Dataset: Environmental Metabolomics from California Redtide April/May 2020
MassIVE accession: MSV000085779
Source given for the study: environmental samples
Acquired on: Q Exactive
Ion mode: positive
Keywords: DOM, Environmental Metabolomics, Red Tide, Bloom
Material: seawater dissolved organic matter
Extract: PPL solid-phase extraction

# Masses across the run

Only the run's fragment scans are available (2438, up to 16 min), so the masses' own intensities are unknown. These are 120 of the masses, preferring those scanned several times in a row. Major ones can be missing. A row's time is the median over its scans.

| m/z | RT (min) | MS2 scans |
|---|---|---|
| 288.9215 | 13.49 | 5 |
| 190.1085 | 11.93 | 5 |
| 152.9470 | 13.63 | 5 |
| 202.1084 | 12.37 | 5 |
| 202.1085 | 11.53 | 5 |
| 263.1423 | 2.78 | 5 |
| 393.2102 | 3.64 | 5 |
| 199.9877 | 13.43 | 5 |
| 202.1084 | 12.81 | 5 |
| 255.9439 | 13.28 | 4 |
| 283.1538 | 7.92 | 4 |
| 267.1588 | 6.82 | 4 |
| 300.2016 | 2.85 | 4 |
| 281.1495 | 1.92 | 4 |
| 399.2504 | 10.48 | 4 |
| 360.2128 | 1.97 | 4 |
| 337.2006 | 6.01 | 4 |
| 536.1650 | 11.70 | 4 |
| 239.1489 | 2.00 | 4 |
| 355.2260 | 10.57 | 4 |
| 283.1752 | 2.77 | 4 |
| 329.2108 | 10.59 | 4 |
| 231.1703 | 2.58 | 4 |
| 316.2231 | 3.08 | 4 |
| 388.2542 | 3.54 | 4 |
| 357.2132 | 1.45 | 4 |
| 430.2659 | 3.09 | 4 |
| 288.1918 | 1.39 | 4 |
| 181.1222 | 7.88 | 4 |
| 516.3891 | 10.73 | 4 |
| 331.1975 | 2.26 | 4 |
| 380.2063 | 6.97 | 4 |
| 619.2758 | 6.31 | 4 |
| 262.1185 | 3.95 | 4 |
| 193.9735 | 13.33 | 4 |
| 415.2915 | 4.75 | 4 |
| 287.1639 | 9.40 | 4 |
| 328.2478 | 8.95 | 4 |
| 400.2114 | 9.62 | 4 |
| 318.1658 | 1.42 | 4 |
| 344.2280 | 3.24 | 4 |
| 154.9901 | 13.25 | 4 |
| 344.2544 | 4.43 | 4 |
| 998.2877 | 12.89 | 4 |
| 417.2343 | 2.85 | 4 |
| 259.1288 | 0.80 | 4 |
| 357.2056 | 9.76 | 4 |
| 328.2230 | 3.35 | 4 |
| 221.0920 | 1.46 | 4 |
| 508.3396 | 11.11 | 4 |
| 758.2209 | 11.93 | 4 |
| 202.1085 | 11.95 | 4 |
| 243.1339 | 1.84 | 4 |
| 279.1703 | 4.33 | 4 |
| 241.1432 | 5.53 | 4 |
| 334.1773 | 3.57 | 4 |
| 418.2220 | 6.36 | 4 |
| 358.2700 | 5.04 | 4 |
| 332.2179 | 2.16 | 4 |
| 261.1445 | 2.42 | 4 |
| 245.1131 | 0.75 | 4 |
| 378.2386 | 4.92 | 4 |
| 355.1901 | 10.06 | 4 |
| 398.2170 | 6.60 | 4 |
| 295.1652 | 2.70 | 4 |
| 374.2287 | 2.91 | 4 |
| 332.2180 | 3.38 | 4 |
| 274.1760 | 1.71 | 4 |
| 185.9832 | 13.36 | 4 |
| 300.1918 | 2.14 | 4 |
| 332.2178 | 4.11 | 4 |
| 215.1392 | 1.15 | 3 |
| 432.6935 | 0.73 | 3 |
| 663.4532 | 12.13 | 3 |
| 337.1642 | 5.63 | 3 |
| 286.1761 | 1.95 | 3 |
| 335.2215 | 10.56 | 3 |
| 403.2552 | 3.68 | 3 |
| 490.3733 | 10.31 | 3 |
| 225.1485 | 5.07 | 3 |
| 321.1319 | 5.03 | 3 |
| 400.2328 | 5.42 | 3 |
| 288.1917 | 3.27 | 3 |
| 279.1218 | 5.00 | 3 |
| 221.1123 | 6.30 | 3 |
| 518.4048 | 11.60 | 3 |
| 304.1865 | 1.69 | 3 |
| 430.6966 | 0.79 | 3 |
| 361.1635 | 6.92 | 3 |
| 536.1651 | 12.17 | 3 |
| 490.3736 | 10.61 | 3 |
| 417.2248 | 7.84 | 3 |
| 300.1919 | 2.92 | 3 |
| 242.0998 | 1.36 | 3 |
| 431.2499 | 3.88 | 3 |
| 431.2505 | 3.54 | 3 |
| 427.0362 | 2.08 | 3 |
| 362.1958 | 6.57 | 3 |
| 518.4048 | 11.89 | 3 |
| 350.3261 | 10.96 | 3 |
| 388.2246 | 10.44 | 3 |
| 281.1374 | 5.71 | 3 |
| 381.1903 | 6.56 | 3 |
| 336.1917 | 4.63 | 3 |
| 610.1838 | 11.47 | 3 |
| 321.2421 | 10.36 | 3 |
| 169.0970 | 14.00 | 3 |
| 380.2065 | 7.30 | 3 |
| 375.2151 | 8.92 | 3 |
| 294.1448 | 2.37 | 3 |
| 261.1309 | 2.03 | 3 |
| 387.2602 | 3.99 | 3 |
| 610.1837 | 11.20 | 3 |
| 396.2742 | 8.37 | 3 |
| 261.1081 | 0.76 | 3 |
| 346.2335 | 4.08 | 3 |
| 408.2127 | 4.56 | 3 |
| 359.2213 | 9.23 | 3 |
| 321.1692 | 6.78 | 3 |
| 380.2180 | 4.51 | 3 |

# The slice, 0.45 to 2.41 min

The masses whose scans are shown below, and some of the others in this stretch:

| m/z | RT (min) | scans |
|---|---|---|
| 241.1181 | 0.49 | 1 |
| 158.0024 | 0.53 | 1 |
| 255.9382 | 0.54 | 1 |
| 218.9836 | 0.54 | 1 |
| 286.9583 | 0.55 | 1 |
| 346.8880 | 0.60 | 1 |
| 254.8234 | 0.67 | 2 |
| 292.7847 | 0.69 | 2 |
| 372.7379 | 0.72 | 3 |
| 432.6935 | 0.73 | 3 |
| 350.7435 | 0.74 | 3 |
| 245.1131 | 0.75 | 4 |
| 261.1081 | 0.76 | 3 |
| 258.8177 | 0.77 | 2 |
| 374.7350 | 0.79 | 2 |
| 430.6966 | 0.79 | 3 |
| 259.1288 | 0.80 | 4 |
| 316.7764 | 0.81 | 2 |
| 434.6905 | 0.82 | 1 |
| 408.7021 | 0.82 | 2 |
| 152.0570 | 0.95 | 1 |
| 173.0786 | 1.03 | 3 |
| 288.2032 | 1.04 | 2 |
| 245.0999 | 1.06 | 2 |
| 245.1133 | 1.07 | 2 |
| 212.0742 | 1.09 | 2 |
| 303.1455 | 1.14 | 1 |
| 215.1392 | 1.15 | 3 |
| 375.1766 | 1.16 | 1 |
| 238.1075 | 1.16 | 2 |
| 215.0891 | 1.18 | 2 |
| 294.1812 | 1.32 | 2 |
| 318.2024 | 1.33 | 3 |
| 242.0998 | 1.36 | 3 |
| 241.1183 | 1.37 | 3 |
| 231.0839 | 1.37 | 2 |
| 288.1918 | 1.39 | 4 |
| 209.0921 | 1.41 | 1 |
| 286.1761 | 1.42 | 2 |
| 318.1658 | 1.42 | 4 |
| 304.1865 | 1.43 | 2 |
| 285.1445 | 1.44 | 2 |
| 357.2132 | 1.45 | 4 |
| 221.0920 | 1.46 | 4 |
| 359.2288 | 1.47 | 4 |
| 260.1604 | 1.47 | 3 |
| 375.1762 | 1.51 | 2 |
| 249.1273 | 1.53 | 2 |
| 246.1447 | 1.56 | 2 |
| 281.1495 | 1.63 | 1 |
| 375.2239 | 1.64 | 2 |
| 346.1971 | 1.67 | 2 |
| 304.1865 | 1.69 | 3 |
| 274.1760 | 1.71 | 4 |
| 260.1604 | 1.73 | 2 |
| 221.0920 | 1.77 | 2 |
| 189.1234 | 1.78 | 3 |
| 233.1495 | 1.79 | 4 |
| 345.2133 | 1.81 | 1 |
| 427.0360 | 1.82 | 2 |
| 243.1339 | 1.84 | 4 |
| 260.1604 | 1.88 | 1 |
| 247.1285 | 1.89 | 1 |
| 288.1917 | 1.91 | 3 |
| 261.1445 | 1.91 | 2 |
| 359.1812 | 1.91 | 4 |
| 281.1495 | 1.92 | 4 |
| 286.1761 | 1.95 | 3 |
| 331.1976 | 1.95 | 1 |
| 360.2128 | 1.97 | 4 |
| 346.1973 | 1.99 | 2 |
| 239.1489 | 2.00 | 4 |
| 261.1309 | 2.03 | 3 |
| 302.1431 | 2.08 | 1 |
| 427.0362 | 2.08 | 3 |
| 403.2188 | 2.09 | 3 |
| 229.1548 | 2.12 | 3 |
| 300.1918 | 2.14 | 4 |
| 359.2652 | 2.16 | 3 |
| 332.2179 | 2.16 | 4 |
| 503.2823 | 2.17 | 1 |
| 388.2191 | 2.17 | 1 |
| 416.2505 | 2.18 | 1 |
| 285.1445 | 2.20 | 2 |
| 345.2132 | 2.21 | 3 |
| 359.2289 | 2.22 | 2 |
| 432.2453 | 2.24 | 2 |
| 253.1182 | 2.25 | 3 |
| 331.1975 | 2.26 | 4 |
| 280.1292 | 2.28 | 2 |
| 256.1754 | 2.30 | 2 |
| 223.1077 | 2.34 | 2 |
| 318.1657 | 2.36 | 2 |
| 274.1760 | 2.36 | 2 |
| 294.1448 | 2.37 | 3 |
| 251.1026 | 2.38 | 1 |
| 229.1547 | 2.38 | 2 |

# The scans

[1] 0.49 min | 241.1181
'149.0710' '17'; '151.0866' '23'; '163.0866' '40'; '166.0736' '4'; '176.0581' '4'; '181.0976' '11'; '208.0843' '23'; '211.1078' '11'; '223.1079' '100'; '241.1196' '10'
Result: Likely formula C11H16N2O4 ([M+H]+, ion C11H17N2O4+).
Peak assignments: 149.0710 = C8H9N2O+ | 151.0866 = C8H11N2O+ | 163.0866 = C9H11N2O+ | 181.0976 = C9H13N2O2+ | 208.0843 = C10H12N2O3+• | 211.1078 = C10H15N2O3+ | 223.1079 = C11H15N2O3+ | 241.1196 = precursor

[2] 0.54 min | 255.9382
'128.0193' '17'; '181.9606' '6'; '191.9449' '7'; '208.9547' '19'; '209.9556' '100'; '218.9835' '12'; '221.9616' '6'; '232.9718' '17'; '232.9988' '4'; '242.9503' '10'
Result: Likely inorganic or metal-containing ion.

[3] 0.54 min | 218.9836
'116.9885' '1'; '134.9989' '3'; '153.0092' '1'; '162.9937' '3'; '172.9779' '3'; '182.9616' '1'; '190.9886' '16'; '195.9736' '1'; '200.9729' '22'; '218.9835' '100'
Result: Likely inorganic or metal-containing ion. This scan alone may not settle the call.

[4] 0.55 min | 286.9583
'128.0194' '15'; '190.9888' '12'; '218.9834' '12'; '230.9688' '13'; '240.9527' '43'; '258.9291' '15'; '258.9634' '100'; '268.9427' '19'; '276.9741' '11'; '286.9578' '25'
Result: Likely inorganic or metal-containing ion.

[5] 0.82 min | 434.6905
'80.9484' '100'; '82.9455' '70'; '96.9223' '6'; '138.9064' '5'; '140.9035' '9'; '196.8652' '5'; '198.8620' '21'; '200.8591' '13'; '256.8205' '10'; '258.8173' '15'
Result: Likely inorganic or metal-containing ion.

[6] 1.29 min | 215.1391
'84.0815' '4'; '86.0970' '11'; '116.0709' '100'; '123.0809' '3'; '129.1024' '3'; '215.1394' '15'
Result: Best ion formula, uncertain: C10H19N2O3+.
Peak assignments: 86.0970 = C5H12N+ | 116.0709 = C5H10NO2+ | 215.1394 = precursor

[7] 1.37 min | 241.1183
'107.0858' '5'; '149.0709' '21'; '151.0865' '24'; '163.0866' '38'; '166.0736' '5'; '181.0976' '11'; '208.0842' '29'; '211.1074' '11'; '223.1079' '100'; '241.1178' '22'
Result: Likely formula C11H16N2O4 ([M+H]+, ion C11H17N2O4+).
Peak assignments: 107.0858 = C8H11+ | 149.0709 = C8H9N2O+ | 151.0865 = C8H11N2O+ | 163.0866 = C9H11N2O+ | 181.0976 = C9H13N2O2+ | 208.0842 = C10H12N2O3+• | 211.1074 = C10H15N2O3+ | 223.1079 = C11H15N2O3+ | 241.1178 = precursor

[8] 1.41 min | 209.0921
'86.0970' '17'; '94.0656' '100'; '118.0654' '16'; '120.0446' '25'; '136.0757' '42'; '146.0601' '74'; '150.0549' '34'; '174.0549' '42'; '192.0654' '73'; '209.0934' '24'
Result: Tentative: Kynurenine (C10H12N2O3, [M+H]+), Nc1ccccc1C(=O)CC(N)C(=O)O, or a close isomer. Belongs to Organooxygen compounds.
Peak assignments: 94.0656 = C6H8N+ | 118.0654 = C8H8N+ | 120.0446 = C7H6NO+ | 136.0757 = C8H10NO+ | 146.0601 = C9H8NO+ | 150.0549 = C8H8NO2+ | 174.0549 = C10H8NO2+ | 192.0654 = C10H10NO3+ | 209.0934 = precursor

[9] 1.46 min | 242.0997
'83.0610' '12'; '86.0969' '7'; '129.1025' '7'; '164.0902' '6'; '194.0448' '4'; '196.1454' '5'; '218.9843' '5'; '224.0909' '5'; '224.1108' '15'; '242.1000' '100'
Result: Best ion formula, uncertain: C9H17NNaO5+. Another ion of the same compound would help confirm this.

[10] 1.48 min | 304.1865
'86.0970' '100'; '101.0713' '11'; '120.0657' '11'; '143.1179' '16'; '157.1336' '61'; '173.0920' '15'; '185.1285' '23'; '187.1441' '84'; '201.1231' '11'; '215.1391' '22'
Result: Likely formula C13H25N3O5 ([M+H]+, ion C13H26N3O5+). Likely class: Polypeptides.
Peak assignments: 86.0970 = C5H12N+ | 101.0713 = C4H9N2O+ | 120.0657 = C4H10NO3+ | 143.1179 = C7H15N2O+ | 157.1336 = C8H17N2O+ | 173.0920 = C7H13N2O3+ | 185.1285 = C9H17N2O2+ | 187.1441 = C9H19N2O2+ | 201.1231 = C9H17N2O3+ | 215.1391 = C10H19N2O3+
Chance of each structure for C13H25N3O5 [M+H]+: Leu-Ala-Thr, CC(C)CC(N)C(=O)NC(C)C(=O)NC(C(=O)O)C(C)O 11% | other 89%

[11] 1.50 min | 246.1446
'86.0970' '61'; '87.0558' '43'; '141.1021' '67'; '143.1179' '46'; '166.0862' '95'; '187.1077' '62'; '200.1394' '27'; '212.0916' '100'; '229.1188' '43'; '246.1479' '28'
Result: Likely formula C10H19N3O4 ([M+H]+, ion C10H20N3O4+). Likely class: Carboxylic acids and derivatives.
Peak assignments: 86.0970 = C5H12N+ | 87.0558 = C3H7N2O+ | 141.1021 = C7H13N2O+ | 143.1179 = C7H15N2O+ | 166.0862 = C9H12NO2+ | 187.1077 = C8H15N2O3+ | 200.1394 = C9H18N3O2+ | 229.1188 = C10H17N2O4+ | 246.1479 = precursor
Chance of each structure for C10H19N3O4 [M+H]+: Asparaginyl-Isoleucine, CCC(C)C(NC(=O)C(N)CC(N)=O)C(=O)O 18% | Asn-Leu, CC(C)CC(NC(=O)C(N)CC(N)=O)C(=O)O 4% | other 78%

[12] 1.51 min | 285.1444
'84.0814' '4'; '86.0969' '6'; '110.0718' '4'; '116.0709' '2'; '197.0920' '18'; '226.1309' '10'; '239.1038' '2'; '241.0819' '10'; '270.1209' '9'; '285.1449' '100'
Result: [M+H]+ of C13H20N2O5: Palythene, CC=CNC1=C(OC)C(=NCC(=O)O)CC(O)(CO)C1. Likely class: Carboxylic acids and derivatives.
Peak assignments: 84.0814 = C5H10N+ | 86.0969 = C5H12N+ | 116.0709 = C5H10NO2+ | 197.0920 = C9H13N2O3+ | 226.1309 = C11H18N2O3+• | 239.1038 = C11H15N2O4+ | 241.0819 = C10H13N2O5+ | 270.1209 = C12H18N2O5+• | 285.1449 = precursor
Chance of each structure for C13H20N2O5 [M+H]+: Palythene, CC=CNC1=C(OC)C(=NCC(=O)O)CC(O)(CO)C1 99% | other 1%

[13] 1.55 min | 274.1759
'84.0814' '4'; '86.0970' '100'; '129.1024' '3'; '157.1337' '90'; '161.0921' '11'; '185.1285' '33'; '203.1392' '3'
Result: Likely formula C12H23N3O4 ([M+H]+, ion C12H24N3O4+). Likely class: Polypeptides.
Peak assignments: 86.0970 = C5H12N+ | 157.1337 = C8H17N2O+ | 161.0921 = C6H13N2O3+ | 185.1285 = C9H17N2O2+
Chance of each structure for C12H23N3O4 [M+H]+: Ile-Ala-Ala, CCC(C)C(N)C(=O)NC(C)C(=O)NC(C)C(=O)O 13% | Leu-Ala-Ala, CC(C)CC(N)C(=O)NC(C)C(=O)NC(C)C(=O)O 7% | Ala-Ile-Ala, CCC(C)C(NC(=O)C(C)N)C(=O)NC(C)C(=O)O 5% | Ala-Leu-Ala, CC(C)CC(NC(=O)C(C)N)C(=O)NC(C)C(=O)O 3% | other 72%

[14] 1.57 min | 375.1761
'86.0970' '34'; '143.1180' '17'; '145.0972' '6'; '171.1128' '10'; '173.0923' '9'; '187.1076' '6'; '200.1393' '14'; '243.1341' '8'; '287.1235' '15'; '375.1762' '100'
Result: Best ion formula, uncertain: C16H27N2O8+.
Peak assignments: 86.0970 = C5H12N+ | 143.1180 = C7H15N2O+ | 145.0972 = C6H13N2O2+ | 171.1128 = C8H15N2O2+ | 173.0923 = C7H13N2O3+ | 187.1076 = C8H15N2O3+ | 243.1341 = C11H19N2O4+ | 287.1235 = C12H19N2O6+ | 375.1762 = precursor

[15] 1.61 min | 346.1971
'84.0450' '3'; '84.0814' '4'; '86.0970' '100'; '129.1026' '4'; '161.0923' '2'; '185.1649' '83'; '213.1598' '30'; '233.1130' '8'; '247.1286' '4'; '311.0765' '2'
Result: Likely formula C15H27N3O6 ([M+H]+, ion C15H28N3O6+). Likely class: Polypeptides.
Peak assignments: 84.0814 = C5H10N+ | 86.0970 = C5H12N+ | 185.1649 = C10H21N2O+ | 213.1598 = C11H21N2O2+ | 233.1130 = C9H17N2O5+ | 247.1286 = C10H19N2O5+

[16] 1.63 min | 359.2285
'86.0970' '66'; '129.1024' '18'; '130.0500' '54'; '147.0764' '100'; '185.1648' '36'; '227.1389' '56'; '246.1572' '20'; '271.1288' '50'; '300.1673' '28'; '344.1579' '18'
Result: Likely formula C16H30N4O5 ([M+H]+, ion C16H31N4O5+). Likely class: Polypeptides.
Peak assignments: 86.0970 = C5H12N+ | 129.1024 = C6H13N2O+ | 130.0500 = C5H8NO3+ | 147.0764 = C5H11N2O3+ | 185.1648 = C10H21N2O+ | 227.1389 = C11H19N2O3+ | 271.1288 = C12H19N2O5+ | 300.1673 = C14H24N2O5+•

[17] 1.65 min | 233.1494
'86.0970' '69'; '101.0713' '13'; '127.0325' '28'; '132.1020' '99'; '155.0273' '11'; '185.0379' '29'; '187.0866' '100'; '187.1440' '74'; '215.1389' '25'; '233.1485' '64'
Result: Likely formula C10H20N2O4 ([M+H]+, ion C10H21N2O4+). Likely class: Carboxylic acids and derivatives.
Peak assignments: 86.0970 = C5H12N+ | 101.0713 = C4H9N2O+ | 132.1020 = C6H14NO2+ | 187.1440 = C9H19N2O2+ | 215.1389 = C10H19N2O3+ | 233.1485 = precursor
Chance of each structure for C10H20N2O4 [M+H]+: Threonylleucine, CC(C)CC(NC(=O)C(N)C(C)O)C(=O)O 6% | Thr-Ile, CCC(C)C(NC(=O)C(N)C(C)O)C(=O)O 4% | other 90%

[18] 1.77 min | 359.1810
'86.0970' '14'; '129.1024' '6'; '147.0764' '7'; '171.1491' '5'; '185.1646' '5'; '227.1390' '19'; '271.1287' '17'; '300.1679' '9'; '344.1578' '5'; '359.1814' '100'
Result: Best ion formula, uncertain: C16H27N2O7+.
Peak assignments: 86.0970 = C5H12N+ | 129.1024 = C6H13N2O+ | 147.0764 = C5H11N2O3+ | 171.1491 = C9H19N2O+ | 185.1646 = C10H21N2O+ | 227.1390 = C11H19N2O3+ | 271.1287 = C12H19N2O5+ | 300.1679 = C14H24N2O5+• | 344.1578 = C15H24N2O7+• | 359.1814 = precursor

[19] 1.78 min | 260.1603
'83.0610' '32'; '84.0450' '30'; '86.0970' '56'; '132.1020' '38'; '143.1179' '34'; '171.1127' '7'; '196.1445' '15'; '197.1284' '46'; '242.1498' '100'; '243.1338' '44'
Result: Likely formula C11H21N3O4 ([M+H]+, ion C11H22N3O4+). Likely class: Carboxylic acids and derivatives.
Peak assignments: 83.0610 = C4H7N2+ | 84.0450 = C4H6NO+ | 86.0970 = C5H12N+ | 132.1020 = C6H14NO2+ | 143.1179 = C7H15N2O+ | 171.1127 = C8H15N2O2+ | 196.1445 = C10H18N3O+ | 197.1284 = C10H17N2O2+ | 242.1498 = C11H20N3O3+ | 243.1338 = C11H19N2O4+
Chance of each structure for C11H21N3O4 [M+H]+: Gln-Ile, CCC(C)C(NC(=O)C(N)CCC(N)=O)C(=O)O 10% | Gln-Leu, CC(C)CC(NC(=O)C(N)CCC(N)=O)C(=O)O 6% | other 84%

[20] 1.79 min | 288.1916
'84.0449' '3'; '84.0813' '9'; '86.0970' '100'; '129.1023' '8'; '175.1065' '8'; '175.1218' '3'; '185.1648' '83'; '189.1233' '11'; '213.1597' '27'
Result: Likely formula C13H25N3O4 ([M+H]+, ion C13H26N3O4+). Likely class: Polypeptides.
Peak assignments: 84.0813 = C5H10N+ | 86.0970 = C5H12N+ | 129.1023 = C6H13N2O+ | 185.1648 = C10H21N2O+ | 189.1233 = C8H17N2O3+ | 213.1597 = C11H21N2O2+

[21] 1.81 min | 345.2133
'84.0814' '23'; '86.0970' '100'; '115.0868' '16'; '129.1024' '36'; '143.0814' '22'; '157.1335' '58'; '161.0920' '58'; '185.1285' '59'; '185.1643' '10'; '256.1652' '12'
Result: Likely formula C15H28N4O5 ([M+H]+, ion C15H29N4O5+).
Peak assignments: 84.0814 = C5H10N+ | 86.0970 = C5H12N+ | 115.0868 = C5H11N2O+ | 129.1024 = C6H13N2O+ | 143.0814 = C6H11N2O2+ | 157.1335 = C8H17N2O+ | 161.0920 = C6H13N2O3+ | 185.1285 = C9H17N2O2+ | 185.1643 = C10H21N2O+ | 256.1652 = C12H22N3O3+

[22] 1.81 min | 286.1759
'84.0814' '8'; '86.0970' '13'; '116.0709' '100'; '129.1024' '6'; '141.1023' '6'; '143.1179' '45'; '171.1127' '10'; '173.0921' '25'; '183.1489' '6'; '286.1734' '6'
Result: Likely formula C13H23N3O4 ([M+H]+, ion C13H24N3O4+). Likely class: Carboxylic acids and derivatives.
Peak assignments: 84.0814 = C5H10N+ | 86.0970 = C5H12N+ | 116.0709 = C5H10NO2+ | 129.1024 = C6H13N2O+ | 141.1023 = C7H13N2O+ | 143.1179 = C7H15N2O+ | 171.1127 = C8H15N2O2+ | 173.0921 = C7H13N2O3+ | 183.1489 = C10H19N2O+ | 286.1734 = precursor
Chance of each structure for C13H23N3O4 [M+H]+: Gly-Leu-Pro, CC(C)CC(NC(=O)CN)C(=O)N1CCCC1C(=O)O 14% | Ala-Val-Pro, CC(N)C(=O)NC(C(=O)N1CCCC1C(=O)O)C(C)C 9% | Gly-Ile-Pro, CCC(C)C(NC(=O)CN)C(=O)N1CCCC1C(=O)O 6% | CC(C)CC(N)C(=O)NCC(=O)N1CCCC1C(=O)O 6% | Val-Ala-Pro, CC(NC(=O)C(N)C(C)C)C(=O)N1CCCC1C(=O)O 3% | other 62%

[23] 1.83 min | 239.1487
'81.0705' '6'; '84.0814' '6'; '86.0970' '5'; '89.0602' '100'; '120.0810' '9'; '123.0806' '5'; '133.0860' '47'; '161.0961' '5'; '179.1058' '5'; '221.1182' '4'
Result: [M+H]+ of C10H22O6; a weak lead is pentaethylene glycol, OCCOCCOCCOCCOCCO or something close to it. Likely class: Organooxygen compounds.
Peak assignments: 81.0705 = C6H9+ | 89.0602 = C4H9O2+ | 123.0806 = C8H11O+ | 133.0860 = C6H13O3+
Chance of each structure for C10H22O6 [M+H]+: pentaethylene glycol, OCCOCCOCCOCCOCCO 43% | other 57%

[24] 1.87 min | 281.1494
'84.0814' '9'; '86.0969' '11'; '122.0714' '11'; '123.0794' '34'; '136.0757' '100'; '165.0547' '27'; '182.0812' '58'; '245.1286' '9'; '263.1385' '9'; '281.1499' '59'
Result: Likely formula C14H20N2O4 ([M+H]+, ion C14H21N2O4+). Likely class: Carboxylic acids and derivatives.
Peak assignments: 84.0814 = C5H10N+ | 86.0969 = C5H12N+ | 136.0757 = C8H10NO+ | 165.0547 = C9H9O3+ | 182.0812 = C9H12NO3+ | 245.1286 = C14H17N2O2+ | 263.1385 = C14H19N2O3+ | 281.1499 = precursor

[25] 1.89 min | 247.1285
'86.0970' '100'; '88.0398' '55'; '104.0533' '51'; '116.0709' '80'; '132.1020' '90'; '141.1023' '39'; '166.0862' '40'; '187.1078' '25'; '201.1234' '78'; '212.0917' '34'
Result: [M+H]+ of C10H18N2O5; a weak lead is Asp-Ile, CCC(C)C(NC(=O)C(N)CC(=O)O)C(=O)O or something close to it. Likely class: Carboxylic acids and derivatives.
Peak assignments: 86.0970 = C5H12N+ | 88.0398 = C3H6NO2+ | 116.0709 = C5H10NO2+ | 132.1020 = C6H14NO2+ | 141.1023 = C7H13N2O+ | 166.0862 = C9H12NO2+ | 187.1078 = C8H15N2O3+ | 201.1234 = C9H17N2O3+ | 212.0917 = C10H14NO4+

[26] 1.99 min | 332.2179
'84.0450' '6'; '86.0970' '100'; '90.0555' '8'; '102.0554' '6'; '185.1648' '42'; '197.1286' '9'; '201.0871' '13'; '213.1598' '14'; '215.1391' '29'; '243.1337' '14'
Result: [M+H]+ of C15H29N3O5; a weak lead is Leu-Val-Thr, CC(C)CC(N)C(=O)NC(C(=O)NC(C(=O)O)C(C)O)C(C)C or something close to it. Likely class: Polypeptides.
Peak assignments: 84.0450 = C4H6NO+ | 86.0970 = C5H12N+ | 90.0555 = C3H8NO2+ | 102.0554 = C4H8NO2+ | 185.1648 = C10H21N2O+ | 197.1286 = C10H17N2O2+ | 201.0871 = C8H13N2O4+ | 213.1598 = C11H21N2O2+ | 215.1391 = C10H19N2O3+ | 243.1337 = C11H19N2O4+
Chance of each structure for C15H29N3O5 [M+H]+: Leu-Val-Thr, CC(C)CC(N)C(=O)NC(C(=O)NC(C(=O)O)C(C)O)C(C)C 9% | Val-Leu-Thr, CC(C)CC(NC(=O)C(N)C(C)C)C(=O)NC(C(=O)O)C(C)O 5% | Ile-Val-Thr, CCC(C)C(N)C(=O)NC(C(=O)NC(C(=O)O)C(C)O)C(C)C 4% | other 82%

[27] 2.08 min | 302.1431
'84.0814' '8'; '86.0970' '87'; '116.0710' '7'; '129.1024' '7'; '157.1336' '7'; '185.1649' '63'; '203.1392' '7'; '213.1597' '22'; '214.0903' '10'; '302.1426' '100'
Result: Small ions: 116.0710 C5H10NO2+, 86.0970 C5H12N+, 84.0814 C5H10N+.

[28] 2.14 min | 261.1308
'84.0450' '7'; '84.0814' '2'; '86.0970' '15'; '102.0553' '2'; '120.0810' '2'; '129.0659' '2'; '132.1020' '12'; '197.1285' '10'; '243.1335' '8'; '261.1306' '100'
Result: This mass peaks at the same time as that of scan 23, and the two masses fit one molecule, C10H22O6, as [M+H]+ there and [M+Na]+ here. Without that clue: Small ions: 132.1020 C6H14NO2+, 129.0659 C5H9N2O2+, 120.0810 C8H10N+, 102.0553 C4H8NO2+, 86.0970 C5H12N+, 84.0814 C5H10N+, 84.0450 C4H6NO+.

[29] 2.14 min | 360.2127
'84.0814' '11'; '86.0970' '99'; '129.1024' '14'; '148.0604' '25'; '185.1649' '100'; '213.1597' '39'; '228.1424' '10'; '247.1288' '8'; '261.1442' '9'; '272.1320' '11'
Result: Likely formula C16H29N3O6 ([M+H]+, ion C16H30N3O6+). Likely class: Polypeptides.
Peak assignments: 84.0814 = C5H10N+ | 86.0970 = C5H12N+ | 129.1024 = C6H13N2O+ | 148.0604 = C5H10NO4+ | 185.1649 = C10H21N2O+ | 213.1597 = C11H21N2O2+ | 247.1288 = C10H19N2O5+ | 261.1442 = C11H21N2O5+
Chance of each structure for C16H29N3O6 [M+H]+: Leu-Val-Glu, CC(C)CC(N)C(=O)NC(C(=O)NC(CCC(=O)O)C(=O)O)C(C)C 18% | Ile-Val-Glu, CCC(C)C(N)C(=O)NC(C(=O)NC(CCC(=O)O)C(=O)O)C(C)C 9% | Val-Leu-Glu, CC(C)CC(NC(=O)C(N)C(C)C)C(=O)NC(CCC(=O)O)C(=O)O 4% | other 69%

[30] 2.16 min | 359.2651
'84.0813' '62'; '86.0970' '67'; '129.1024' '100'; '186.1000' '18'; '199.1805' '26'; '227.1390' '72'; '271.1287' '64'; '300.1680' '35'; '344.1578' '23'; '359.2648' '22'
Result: Likely formula C17H34N4O4 ([M+H]+, ion C17H35N4O4+).
Peak assignments: 84.0813 = C5H10N+ | 86.0970 = C5H12N+ | 129.1024 = C6H13N2O+ | 199.1805 = C11H23N2O+ | 227.1390 = C11H19N2O3+ | 359.2648 = precursor

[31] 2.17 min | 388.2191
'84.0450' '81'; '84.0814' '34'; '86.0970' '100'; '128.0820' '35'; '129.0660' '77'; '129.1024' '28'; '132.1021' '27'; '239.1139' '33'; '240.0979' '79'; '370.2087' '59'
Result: Likely formula C16H29N5O6 ([M+H]+, ion C16H30N5O6+).
Peak assignments: 84.0450 = C4H6NO+ | 84.0814 = C5H10N+ | 86.0970 = C5H12N+ | 128.0820 = C5H10N3O+ | 129.0660 = C5H9N2O2+ | 129.1024 = C6H13N2O+ | 132.1021 = C6H14NO2+ | 239.1139 = C10H15N4O3+ | 240.0979 = C10H14N3O4+ | 370.2087 = C16H28N5O5+

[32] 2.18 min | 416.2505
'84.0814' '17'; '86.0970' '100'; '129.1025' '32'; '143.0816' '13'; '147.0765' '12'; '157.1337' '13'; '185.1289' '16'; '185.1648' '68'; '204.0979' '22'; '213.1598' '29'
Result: Likely formula C18H33N5O6 ([M+H]+, ion C18H34N5O6+).
Peak assignments: 84.0814 = C5H10N+ | 86.0970 = C5H12N+ | 129.1025 = C6H13N2O+ | 143.0816 = C6H11N2O2+ | 147.0765 = C5H11N2O3+ | 157.1337 = C8H17N2O+ | 185.1289 = C9H17N2O2+ | 185.1648 = C10H21N2O+ | 204.0979 = C7H14N3O4+ | 213.1598 = C11H21N2O2+
Chance of each structure for C18H33N5O6 [M+H]+: CC(C)CC(N)C(=O)NC(C)C(=O)NC(C)C(=O)NC(C)C(=O)NC(C)C(=O)O 10% | other 90%

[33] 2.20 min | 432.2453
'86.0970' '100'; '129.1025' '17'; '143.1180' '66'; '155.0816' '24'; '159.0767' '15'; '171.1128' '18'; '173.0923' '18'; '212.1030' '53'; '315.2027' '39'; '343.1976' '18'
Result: Likely formula C18H33N5O7 ([M+H]+, ion C18H34N5O7+).
Peak assignments: 86.0970 = C5H12N+ | 129.1025 = C6H13N2O+ | 143.1180 = C7H15N2O+ | 155.0816 = C7H11N2O2+ | 159.0767 = C6H11N2O3+ | 171.1128 = C8H15N2O2+ | 173.0923 = C7H13N2O3+ | 212.1030 = C9H14N3O3+ | 315.2027 = C14H27N4O4+ | 343.1976 = C15H27N4O5+

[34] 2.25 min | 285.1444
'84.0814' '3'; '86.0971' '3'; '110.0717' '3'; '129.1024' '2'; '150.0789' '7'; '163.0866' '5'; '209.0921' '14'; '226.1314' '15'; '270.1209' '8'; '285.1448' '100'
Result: Likely Palythene, CC=CNC1=C(OC)C(=NCC(=O)O)CC(O)(CO)C1 (C13H20N2O5, [M+H]+). Likely class: Carboxylic acids and derivatives.
Peak assignments: 84.0814 = C5H10N+ | 86.0971 = C5H12N+ | 129.1024 = C6H13N2O+ | 150.0789 = C8H10N2O+• | 163.0866 = C9H11N2O+ | 209.0921 = C10H13N2O3+ | 226.1314 = C11H18N2O3+• | 270.1209 = C12H18N2O5+• | 285.1448 = precursor
Chance of each structure for C13H20N2O5 [M+H]+: Palythene, CC=CNC1=C(OC)C(=NCC(=O)O)CC(O)(CO)C1 71% | other 29%

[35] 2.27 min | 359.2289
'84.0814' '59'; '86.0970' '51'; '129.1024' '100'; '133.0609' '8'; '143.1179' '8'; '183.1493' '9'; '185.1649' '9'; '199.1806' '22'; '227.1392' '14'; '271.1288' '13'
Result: Likely formula C16H30N4O5 ([M+H]+, ion C16H31N4O5+). Likely class: Polypeptides.
Peak assignments: 84.0814 = C5H10N+ | 86.0970 = C5H12N+ | 129.1024 = C6H13N2O+ | 133.0609 = C4H9N2O3+ | 143.1179 = C7H15N2O+ | 183.1493 = C10H19N2O+ | 185.1649 = C10H21N2O+ | 199.1806 = C11H23N2O+ | 227.1392 = C11H19N2O3+ | 271.1288 = C12H19N2O5+

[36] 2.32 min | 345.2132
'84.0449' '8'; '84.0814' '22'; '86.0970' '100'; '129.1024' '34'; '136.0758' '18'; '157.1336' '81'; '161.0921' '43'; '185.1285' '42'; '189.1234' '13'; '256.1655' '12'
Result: Likely formula C15H28N4O5 ([M+H]+, ion C15H29N4O5+).
Peak assignments: 84.0449 = C4H6NO+ | 84.0814 = C5H10N+ | 86.0970 = C5H12N+ | 129.1024 = C6H13N2O+ | 136.0758 = C8H10NO+ | 157.1336 = C8H17N2O+ | 161.0921 = C6H13N2O3+ | 185.1285 = C9H17N2O2+ | 189.1234 = C8H17N2O3+ | 256.1655 = C12H22N3O3+

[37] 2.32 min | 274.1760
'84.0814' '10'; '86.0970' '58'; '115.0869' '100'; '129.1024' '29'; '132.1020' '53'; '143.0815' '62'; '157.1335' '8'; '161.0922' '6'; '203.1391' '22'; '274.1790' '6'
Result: Likely formula C12H23N3O4 ([M+H]+, ion C12H24N3O4+).
Peak assignments: 84.0814 = C5H10N+ | 86.0970 = C5H12N+ | 115.0869 = C5H11N2O+ | 129.1024 = C6H13N2O+ | 132.1020 = C6H14NO2+ | 143.0815 = C6H11N2O2+ | 157.1335 = C8H17N2O+ | 161.0922 = C6H13N2O3+ | 203.1391 = C9H19N2O3+ | 274.1790 = precursor
Chance of each structure for C12H23N3O4 [M+H]+: Ala-Ala-Leu, CC(C)CC(NC(=O)C(C)NC(=O)C(C)N)C(=O)O 19% | Ala-Ala-Ile, CCC(C)C(NC(=O)C(C)NC(=O)C(C)N)C(=O)O 14% | other 67%

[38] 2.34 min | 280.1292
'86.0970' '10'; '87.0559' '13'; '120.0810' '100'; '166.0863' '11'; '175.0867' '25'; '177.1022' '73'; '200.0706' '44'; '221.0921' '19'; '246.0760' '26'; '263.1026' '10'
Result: asparaginyl-phenylalanine, C13H17N3O4, [M+H]+, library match (level 2). SMILES NC(=O)CC(N)C(=O)NC(Cc1ccccc1)C(=O)O A positional isomer or stereoisomer could give the same spectrum. Compound class: Carboxylic acids and derivatives.
Peak assignments: 86.0970 = C5H12N+ | 87.0559 = C3H7N2O+ | 120.0810 = C8H10N+ phenylalanine immonium | 166.0863 = C9H12NO2+ from *NC(Cc1ccccc1)C(=O)O | 175.0867 = C10H11N2O+ | 177.1022 = C10H13N2O+ | 200.0706 = C12H10NO2+ | 221.0921 = C11H13N2O3+ from *C(N)C(=O)NC(Cc1ccccc1)C(=O)O | 263.1026 = C13H15N2O4+

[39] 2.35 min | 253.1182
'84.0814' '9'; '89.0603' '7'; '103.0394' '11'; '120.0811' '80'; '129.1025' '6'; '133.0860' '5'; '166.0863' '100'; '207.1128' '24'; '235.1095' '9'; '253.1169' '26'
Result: C12H16N2O4, [M+H]+: Ser-phe or an isomer (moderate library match). NC(CO)C(=O)NC(Cc1ccccc1)C(=O)O. Compound class: Carboxylic acids and derivatives.
Peak assignments: 84.0814 = C5H10N+ | 120.0811 = C8H10N+ | 129.1025 = C6H13N2O+ | 166.0863 = C9H12NO2+ | 207.1128 = C11H15N2O2+ | 253.1169 = precursor

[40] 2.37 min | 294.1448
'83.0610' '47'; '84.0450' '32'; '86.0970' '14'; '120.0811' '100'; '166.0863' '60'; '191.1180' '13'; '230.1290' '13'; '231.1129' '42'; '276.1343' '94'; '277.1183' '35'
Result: [M+H]+ of C14H19N3O4; a weak lead is Gln-Phe, NC(=O)CCC(N)C(=O)NC(Cc1ccccc1)C(=O)O or something close to it. Likely class: Carboxylic acids and derivatives.
Peak assignments: 83.0610 = C4H7N2+ | 84.0450 = C4H6NO+ | 86.0970 = C5H12N+ | 120.0811 = C8H10N+ | 166.0863 = C9H12NO2+ | 191.1180 = C11H15N2O+ | 230.1290 = C13H16N3O+ | 231.1129 = C13H15N2O2+ | 276.1343 = C14H18N3O3+ | 277.1183 = C14H17N2O4+

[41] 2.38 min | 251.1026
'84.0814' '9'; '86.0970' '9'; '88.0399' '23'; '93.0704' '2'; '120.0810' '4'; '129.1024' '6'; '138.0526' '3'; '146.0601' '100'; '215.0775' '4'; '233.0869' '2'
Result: Best ion formula, uncertain: C12H15N2O4+.
Peak assignments: 84.0814 = C5H10N+ | 88.0399 = C3H6NO2+ | 146.0601 = C9H8NO+

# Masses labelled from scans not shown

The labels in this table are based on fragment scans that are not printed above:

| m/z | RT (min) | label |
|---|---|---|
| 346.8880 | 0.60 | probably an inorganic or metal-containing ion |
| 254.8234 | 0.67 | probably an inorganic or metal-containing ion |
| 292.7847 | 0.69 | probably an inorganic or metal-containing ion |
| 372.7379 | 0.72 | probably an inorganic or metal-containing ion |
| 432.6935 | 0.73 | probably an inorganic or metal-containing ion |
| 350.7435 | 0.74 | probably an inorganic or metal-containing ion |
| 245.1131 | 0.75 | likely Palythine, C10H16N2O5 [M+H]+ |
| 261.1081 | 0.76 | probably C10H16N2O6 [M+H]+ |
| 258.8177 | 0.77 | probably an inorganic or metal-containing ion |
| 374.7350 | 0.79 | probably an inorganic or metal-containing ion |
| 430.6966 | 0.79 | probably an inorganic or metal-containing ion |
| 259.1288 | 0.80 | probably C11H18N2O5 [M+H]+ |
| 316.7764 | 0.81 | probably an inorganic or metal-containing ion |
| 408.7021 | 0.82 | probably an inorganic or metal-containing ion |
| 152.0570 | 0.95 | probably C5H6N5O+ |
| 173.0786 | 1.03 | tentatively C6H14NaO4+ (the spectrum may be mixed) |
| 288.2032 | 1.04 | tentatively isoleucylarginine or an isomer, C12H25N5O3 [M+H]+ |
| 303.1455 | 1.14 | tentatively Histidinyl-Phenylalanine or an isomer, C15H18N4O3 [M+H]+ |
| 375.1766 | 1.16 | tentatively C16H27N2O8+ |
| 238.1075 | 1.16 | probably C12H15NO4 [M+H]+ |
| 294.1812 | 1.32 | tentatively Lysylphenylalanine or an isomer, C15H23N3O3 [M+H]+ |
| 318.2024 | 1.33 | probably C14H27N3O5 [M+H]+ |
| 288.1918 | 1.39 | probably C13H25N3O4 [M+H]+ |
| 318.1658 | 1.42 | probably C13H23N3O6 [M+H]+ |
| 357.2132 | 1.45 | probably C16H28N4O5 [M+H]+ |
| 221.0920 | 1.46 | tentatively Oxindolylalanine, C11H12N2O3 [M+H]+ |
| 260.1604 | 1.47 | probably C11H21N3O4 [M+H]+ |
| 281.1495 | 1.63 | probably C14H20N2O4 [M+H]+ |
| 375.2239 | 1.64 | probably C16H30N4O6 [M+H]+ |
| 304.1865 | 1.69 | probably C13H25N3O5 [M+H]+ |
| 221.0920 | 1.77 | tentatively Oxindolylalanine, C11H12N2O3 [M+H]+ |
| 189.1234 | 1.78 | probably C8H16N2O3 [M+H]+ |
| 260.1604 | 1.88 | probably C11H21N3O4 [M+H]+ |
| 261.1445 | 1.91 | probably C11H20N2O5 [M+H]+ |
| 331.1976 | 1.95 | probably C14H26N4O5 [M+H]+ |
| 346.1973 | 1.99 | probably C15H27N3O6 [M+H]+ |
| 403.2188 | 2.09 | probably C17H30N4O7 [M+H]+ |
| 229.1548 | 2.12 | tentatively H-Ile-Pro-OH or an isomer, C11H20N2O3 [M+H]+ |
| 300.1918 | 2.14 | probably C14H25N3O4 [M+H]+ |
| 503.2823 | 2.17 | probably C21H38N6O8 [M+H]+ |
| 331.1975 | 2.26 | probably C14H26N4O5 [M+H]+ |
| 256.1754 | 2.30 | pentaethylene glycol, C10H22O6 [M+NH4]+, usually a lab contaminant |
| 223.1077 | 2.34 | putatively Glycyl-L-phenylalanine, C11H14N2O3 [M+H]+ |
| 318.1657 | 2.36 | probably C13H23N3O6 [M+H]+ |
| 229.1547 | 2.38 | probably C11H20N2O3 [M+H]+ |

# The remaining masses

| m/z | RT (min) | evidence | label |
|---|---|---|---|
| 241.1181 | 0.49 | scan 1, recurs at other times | probably C11H16N2O4 [M+H]+ (perhaps background, or a peak's tail) |
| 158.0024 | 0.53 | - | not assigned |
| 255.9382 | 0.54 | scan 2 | probably an inorganic or metal-containing ion |
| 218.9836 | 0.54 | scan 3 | probably an inorganic or metal-containing ion |
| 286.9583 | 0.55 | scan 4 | probably an inorganic or metal-containing ion |
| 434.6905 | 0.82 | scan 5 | probably an inorganic or metal-containing ion |
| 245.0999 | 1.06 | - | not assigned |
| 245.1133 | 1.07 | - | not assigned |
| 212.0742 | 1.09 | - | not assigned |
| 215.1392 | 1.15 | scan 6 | tentatively C10H19N2O3+ |
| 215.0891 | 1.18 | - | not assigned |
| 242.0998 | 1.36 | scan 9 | tentatively C9H17NNaO5+ |
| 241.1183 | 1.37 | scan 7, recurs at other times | probably C11H16N2O4 [M+H]+ (perhaps background, or a peak's tail) |
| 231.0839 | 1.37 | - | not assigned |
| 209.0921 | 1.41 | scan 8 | tentatively Kynurenine or an isomer, C10H12N2O3 [M+H]+ |
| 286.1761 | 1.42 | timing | probably [M+H-H2O]+ of the molecule that gives 304.1865 (C13H25N3O5) |
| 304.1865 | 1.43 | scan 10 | probably C13H25N3O5 [M+H]+ |
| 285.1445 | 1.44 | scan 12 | Palythene, C13H20N2O5 [M+H]+ |
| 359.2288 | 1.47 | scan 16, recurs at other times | probably C16H30N4O5 [M+H]+ (perhaps background, or a peak's tail) |
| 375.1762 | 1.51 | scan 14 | tentatively C16H27N2O8+ |
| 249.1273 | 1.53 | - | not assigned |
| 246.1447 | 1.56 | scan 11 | probably C10H19N3O4 [M+H]+ |
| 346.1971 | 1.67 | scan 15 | probably C15H27N3O6 [M+H]+ |
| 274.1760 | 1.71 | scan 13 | probably C12H23N3O4 [M+H]+ |
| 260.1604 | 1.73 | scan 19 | probably C11H21N3O4 [M+H]+ |
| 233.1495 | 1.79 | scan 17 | probably C10H20N2O4 [M+H]+ |
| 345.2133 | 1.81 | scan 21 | probably C15H28N4O5 [M+H]+ |
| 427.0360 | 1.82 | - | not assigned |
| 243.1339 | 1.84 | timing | probably [M+H-NH3]+ of the molecule that gives 260.1604 (C11H21N3O4) |
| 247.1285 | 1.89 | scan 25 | tentatively Asp-Ile or an isomer, C10H18N2O5 [M+H]+ |
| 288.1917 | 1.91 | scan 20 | probably C13H25N3O4 [M+H]+ |
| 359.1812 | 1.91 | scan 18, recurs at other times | tentatively C16H27N2O7+ (perhaps background, or a peak's tail) |
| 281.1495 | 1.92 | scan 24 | probably C14H20N2O4 [M+H]+ |
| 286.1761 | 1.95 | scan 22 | probably C13H23N3O4 [M+H]+ |
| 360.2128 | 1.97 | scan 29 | probably C16H29N3O6 [M+H]+ |
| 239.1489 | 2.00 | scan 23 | tentatively pentaethylene glycol or an isomer, C10H22O6 [M+H]+, usually a lab contaminant |
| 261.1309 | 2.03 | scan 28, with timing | probably [M+Na]+ of the molecule that gives 239.1489 (tentatively pentaethylene glycol or an isomer), usually a lab contaminant |
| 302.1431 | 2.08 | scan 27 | not assigned |
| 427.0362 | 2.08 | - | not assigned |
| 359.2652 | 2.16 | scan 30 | probably C17H34N4O4 [M+H]+ |
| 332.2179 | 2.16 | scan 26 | tentatively Leu-Val-Thr or an isomer, C15H29N3O5 [M+H]+ |
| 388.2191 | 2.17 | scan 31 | probably C16H29N5O6 [M+H]+ |
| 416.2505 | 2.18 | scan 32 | probably C18H33N5O6 [M+H]+ |
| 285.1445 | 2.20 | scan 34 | likely Palythene, C13H20N2O5 [M+H]+ |
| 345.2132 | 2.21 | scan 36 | probably C15H28N4O5 [M+H]+ |
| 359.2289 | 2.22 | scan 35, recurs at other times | probably C16H30N4O5 [M+H]+ (perhaps background, or a peak's tail) |
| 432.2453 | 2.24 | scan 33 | probably C18H33N5O7 [M+H]+ |
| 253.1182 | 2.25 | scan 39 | tentatively Ser-phe or an isomer, C12H16N2O4 [M+H]+ |
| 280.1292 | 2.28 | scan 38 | putatively asparaginyl-phenylalanine, C13H17N3O4 [M+H]+ |
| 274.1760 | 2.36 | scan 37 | probably C12H23N3O4 [M+H]+ |
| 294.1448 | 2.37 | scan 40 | tentatively Gln-Phe or an isomer, C14H19N3O4 [M+H]+ |
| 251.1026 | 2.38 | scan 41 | tentatively C12H15N2O4+ |

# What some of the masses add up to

- At 1.43 min, 2 masses probably come from one molecule, C13H25N3O5: 304.1865 [M+H]+ and 286.1761 [M+H-H2O]+.
- At 1.88 min, 2 masses probably come from one molecule, C11H21N3O4: 260.1604 [M+H]+ and 243.1339 [M+H-NH3]+.
- At 2.00 min, 2 masses probably come from one molecule, tentatively pentaethylene glycol or an isomer (C10H22O6), usually a lab contaminant: 239.1489 [M+H]+ and 261.1309 [M+Na]+.